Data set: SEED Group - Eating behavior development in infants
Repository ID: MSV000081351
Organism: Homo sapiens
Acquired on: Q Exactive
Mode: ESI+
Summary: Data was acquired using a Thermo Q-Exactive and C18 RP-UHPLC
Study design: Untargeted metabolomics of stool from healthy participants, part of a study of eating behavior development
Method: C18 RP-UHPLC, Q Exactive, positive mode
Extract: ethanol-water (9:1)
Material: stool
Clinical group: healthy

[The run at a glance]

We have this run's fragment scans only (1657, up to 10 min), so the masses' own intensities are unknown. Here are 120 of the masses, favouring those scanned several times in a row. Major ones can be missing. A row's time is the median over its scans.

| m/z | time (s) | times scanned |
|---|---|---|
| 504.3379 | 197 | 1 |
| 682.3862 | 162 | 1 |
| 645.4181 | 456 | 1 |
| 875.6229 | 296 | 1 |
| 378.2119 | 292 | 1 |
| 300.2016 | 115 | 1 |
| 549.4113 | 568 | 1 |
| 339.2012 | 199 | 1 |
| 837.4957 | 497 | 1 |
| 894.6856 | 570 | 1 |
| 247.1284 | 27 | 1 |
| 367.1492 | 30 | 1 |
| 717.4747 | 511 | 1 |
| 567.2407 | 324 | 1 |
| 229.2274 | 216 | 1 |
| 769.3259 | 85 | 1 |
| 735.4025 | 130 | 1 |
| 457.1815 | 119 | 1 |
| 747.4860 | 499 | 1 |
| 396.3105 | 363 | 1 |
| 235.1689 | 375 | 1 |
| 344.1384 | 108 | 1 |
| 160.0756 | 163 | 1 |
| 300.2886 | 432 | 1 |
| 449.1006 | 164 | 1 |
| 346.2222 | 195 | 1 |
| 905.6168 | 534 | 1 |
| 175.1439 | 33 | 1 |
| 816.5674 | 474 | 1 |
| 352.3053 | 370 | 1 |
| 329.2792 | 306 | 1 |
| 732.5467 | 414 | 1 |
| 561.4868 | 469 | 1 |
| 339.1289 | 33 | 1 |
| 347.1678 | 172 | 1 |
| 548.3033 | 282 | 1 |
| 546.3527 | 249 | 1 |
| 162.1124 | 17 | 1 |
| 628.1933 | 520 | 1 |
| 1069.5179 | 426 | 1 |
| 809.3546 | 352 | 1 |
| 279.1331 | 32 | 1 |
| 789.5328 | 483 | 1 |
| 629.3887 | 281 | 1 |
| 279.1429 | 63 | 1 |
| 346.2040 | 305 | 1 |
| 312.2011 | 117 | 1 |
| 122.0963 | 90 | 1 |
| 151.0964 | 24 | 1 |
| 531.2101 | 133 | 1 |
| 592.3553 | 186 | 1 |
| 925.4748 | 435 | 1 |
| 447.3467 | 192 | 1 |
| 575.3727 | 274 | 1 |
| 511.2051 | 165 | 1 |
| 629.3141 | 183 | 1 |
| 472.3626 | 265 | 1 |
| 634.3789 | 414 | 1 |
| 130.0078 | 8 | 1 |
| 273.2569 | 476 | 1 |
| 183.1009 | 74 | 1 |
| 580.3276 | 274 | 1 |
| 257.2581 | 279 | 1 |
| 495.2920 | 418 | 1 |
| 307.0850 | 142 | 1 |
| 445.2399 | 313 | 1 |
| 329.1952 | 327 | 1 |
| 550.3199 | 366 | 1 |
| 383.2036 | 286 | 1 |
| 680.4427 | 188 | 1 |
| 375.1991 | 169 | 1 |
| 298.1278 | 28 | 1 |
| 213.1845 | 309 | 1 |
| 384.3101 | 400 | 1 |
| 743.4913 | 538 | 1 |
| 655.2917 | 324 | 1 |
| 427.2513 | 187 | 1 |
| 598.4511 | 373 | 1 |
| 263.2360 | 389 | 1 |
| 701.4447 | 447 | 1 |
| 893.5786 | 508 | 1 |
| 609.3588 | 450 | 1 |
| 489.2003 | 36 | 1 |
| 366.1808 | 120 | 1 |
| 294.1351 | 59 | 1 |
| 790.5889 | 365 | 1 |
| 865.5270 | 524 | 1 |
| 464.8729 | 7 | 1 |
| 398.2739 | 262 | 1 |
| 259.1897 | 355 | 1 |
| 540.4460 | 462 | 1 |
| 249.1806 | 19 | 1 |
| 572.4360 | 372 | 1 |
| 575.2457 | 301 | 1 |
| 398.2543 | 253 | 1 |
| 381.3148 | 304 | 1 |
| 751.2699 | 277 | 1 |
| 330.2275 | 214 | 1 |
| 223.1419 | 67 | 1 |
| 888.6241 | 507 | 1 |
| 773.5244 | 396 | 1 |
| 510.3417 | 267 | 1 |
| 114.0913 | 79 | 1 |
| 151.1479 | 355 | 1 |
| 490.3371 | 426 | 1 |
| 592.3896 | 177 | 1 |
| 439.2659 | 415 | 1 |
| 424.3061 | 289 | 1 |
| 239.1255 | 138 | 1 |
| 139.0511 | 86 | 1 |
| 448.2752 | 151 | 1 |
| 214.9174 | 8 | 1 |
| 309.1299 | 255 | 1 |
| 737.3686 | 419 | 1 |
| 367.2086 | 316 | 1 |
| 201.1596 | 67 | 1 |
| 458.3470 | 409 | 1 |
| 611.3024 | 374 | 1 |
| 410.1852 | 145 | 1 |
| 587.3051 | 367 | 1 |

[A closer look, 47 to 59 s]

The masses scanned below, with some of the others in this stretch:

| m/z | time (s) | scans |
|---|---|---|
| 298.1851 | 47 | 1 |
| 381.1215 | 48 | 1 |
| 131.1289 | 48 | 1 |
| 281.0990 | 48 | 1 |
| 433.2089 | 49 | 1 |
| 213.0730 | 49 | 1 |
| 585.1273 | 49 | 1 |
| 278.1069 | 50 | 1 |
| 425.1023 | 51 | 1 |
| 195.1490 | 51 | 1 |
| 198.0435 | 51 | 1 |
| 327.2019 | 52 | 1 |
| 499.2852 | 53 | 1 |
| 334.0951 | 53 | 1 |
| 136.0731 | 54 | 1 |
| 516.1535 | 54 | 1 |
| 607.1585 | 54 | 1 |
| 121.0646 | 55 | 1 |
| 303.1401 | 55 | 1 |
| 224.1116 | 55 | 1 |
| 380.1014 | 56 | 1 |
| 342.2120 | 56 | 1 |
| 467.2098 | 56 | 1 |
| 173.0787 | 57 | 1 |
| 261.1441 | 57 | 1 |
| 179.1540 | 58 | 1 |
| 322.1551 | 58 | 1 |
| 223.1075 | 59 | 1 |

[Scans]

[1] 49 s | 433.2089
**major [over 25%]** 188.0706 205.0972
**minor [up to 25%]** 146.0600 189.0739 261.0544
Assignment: C21H29N4O6+; most likely C21H28N4O6 as [M+H]+. No structure assigned.

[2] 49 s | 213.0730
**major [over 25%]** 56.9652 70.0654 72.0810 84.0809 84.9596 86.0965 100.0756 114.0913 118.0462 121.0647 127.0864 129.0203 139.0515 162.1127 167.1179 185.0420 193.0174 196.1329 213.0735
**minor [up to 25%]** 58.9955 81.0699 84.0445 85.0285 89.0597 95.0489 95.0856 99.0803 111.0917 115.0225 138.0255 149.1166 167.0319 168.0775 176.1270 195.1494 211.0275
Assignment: Neutral losses: C2H4 to 185.0420, C2H6O to 167.0319. By mass alone: 89.0597 C4H9O2+, 85.0285 C4H5O2+, 84.0445 C4H6NO+, 81.0699 C6H9+, 70.0654 C4H8N+. Formula: undetermined. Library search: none.

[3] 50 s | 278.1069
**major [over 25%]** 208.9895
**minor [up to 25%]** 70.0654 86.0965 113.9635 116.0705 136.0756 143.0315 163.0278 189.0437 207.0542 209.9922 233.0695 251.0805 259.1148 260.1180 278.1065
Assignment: By mass alone: 116.0705 C5H10NO2+, 70.0654 C4H8N+. Formula: undetermined. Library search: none.

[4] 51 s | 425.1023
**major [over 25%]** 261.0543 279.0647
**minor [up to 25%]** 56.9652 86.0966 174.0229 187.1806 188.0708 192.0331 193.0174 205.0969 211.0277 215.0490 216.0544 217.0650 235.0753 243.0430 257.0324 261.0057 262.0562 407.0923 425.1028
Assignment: Formula: undetermined. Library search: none.

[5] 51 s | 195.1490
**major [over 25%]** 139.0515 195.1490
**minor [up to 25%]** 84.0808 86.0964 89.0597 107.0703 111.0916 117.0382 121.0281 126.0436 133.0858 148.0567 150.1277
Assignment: Tentative composition C11H19N2O+. A better scan would help confirm this.

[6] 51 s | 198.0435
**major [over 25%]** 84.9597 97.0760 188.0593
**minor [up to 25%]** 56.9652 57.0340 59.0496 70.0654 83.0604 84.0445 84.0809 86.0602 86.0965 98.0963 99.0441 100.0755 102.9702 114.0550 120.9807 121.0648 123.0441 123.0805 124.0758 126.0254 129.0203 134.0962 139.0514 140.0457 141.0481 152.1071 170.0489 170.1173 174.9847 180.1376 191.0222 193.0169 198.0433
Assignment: Probably not a sample metabolite as such: calcium adduct ion, CaC7H12NO3+.

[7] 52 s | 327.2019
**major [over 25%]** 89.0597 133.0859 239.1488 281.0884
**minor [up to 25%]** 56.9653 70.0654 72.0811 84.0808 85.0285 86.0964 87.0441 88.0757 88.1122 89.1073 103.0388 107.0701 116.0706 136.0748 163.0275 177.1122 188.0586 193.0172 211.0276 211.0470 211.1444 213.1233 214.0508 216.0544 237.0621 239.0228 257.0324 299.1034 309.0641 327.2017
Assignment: By mass alone: 89.1073 C4H13N2+, 89.0597 C4H9O2+, 88.1122 C5H14N+, 88.0757 C4H10NO+, 70.0654 C4H8N+. Ranked ion formulas (unconfirmed): C15H27N4O4+, score 0.18. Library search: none.

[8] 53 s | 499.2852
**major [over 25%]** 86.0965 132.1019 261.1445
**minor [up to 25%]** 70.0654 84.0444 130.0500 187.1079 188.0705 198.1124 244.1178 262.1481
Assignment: By mass alone: 132.1019 C6H14NO2+, 130.0500 C5H8NO3+, 86.0965 C5H12N+, 84.0444 C4H6NO+. Formula: undetermined. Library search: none.

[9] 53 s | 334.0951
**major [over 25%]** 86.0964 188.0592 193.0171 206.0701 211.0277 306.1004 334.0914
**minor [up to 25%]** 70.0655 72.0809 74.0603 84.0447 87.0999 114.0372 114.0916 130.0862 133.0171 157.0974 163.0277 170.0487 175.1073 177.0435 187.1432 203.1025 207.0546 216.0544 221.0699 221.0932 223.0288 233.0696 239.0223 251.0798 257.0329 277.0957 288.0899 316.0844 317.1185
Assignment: Neutral losses: CO to 306.1004, CH2O2 to 288.0899. By mass alone: 114.0916 C6H12NO+, 86.0964 C5H12N+, 74.0603 C3H8NO+, 72.0809 C4H10N+, 70.0655 C4H8N+. Formula: undetermined. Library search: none.

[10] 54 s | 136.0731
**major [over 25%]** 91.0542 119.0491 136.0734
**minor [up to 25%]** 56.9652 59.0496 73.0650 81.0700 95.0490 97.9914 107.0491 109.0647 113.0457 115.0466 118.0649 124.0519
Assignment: Ion formula C6H11NNaO+; adduct and structure open. Another ion of the same compound would help confirm this.

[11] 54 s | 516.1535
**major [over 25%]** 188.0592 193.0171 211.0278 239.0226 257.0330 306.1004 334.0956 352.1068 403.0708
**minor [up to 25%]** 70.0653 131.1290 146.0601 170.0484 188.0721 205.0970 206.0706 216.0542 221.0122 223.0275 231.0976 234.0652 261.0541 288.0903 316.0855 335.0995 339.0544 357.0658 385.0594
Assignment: Formula only (level 4): C17H24F3N5O10, [M+H]+.

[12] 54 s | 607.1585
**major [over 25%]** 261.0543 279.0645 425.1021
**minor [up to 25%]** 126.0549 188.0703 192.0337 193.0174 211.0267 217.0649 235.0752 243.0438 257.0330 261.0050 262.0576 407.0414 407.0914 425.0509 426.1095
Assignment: By mass alone: 126.0549 C6H8NO2+. Ranked ion formulas (unconfirmed): C27H31N2O12S+, score 0.23. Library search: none.

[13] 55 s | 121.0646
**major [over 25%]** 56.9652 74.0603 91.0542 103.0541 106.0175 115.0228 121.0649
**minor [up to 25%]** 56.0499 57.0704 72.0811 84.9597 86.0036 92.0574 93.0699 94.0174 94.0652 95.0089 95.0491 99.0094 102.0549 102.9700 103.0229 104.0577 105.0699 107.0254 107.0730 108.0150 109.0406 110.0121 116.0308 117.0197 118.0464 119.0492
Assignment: Neutral losses: H2O to 103.0541, CO to 93.0699, CH2O to 91.0542. Ion formula C8H9O+; adduct and structure open. Much of the strong signal is not assigned to this ion.

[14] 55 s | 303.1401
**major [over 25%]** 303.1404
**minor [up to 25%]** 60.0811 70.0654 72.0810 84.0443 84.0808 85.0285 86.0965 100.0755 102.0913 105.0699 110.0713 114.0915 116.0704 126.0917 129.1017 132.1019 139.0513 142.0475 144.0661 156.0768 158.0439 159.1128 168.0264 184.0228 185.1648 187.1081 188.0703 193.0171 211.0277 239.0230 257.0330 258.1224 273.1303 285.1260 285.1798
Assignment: Neutral losses: CH2O to 273.1303. By mass alone: 105.0699 C8H9+, 102.0913 C5H12NO+, 86.0965 C5H12N+, 85.0285 C4H5O2+, 72.0810 C4H10N+. Formula: undetermined. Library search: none.

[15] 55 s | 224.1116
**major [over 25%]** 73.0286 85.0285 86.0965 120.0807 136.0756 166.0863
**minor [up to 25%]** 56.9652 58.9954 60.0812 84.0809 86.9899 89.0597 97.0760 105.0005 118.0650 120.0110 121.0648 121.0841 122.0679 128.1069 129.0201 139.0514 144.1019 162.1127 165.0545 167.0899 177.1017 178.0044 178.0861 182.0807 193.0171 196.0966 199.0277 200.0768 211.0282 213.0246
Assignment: By mass alone: 136.0756 C8H10NO+, 121.0648 C8H9O+, 120.0807 C8H10N+, 86.0965 C5H12N+, 73.0286 C3H5O2+. Formula: undetermined. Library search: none.

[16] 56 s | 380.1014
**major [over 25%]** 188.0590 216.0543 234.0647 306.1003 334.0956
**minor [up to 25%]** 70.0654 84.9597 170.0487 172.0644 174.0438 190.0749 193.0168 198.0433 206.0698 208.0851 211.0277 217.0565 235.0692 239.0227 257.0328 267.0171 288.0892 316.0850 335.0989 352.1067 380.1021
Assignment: Probably not a sample metabolite as such: calcium adduct ion, CaC16H22NO7+.

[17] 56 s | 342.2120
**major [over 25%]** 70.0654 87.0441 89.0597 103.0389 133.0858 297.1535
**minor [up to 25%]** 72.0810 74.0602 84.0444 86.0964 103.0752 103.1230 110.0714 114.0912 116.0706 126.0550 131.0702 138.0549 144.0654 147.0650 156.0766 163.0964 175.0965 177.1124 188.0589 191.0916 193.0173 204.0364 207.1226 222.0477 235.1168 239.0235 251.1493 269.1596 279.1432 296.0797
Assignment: Neutral losses: C2H7N to 297.1535, C3H9NO2 to 251.1493. Tentative composition C14H32NO8+. A better scan would help confirm this.

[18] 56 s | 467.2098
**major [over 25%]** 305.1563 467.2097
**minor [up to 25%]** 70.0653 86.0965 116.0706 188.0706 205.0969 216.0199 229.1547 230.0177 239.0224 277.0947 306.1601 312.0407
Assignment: Neutral losses: C6H10O5 to 305.1563. By mass alone: 116.0706 C5H10NO2+, 86.0965 C5H12N+. Formula: undetermined. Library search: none.

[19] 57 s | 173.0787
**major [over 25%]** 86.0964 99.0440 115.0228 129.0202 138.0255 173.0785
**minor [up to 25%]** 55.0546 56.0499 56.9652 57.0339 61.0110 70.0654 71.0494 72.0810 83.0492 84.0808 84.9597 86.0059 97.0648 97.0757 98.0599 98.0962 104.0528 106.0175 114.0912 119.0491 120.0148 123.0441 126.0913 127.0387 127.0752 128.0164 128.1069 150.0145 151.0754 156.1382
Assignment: By mass alone: 56.0499 C3H6N+. Formula: undetermined. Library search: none.

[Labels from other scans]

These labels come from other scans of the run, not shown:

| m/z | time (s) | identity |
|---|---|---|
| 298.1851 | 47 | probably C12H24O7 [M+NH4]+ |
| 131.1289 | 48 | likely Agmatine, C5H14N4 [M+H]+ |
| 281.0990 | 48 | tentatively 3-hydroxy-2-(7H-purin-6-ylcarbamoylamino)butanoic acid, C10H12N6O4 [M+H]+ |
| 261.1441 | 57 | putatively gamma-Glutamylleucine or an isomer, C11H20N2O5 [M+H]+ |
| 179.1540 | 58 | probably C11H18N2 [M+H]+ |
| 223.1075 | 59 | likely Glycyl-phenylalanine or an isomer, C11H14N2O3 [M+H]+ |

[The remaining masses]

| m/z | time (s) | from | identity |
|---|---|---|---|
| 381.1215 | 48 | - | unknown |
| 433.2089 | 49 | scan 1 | probably C21H28N4O6 [M+H]+ |
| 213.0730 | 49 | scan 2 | unknown |
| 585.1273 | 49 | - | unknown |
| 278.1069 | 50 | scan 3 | unknown |
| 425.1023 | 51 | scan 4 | unknown |
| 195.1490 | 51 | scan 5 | tentatively C11H19N2O+ |
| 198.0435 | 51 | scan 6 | probably a calcium adduct ion |
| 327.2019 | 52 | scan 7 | unknown |
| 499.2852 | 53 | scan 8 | unknown |
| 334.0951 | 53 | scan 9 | unknown |
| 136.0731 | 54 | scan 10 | probably C6H11NNaO+ |
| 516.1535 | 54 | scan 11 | probably C17H24F3N5O10 [M+H]+ |
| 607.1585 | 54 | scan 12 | unknown |
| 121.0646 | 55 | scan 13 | probably C8H9O+ (the spectrum may be mixed) |
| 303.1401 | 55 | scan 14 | unknown |
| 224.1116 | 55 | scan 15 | unknown |
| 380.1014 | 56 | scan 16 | probably a calcium adduct ion |
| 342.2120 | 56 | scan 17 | tentatively C14H32NO8+ |
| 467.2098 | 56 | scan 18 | unknown |
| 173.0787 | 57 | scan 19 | unknown |
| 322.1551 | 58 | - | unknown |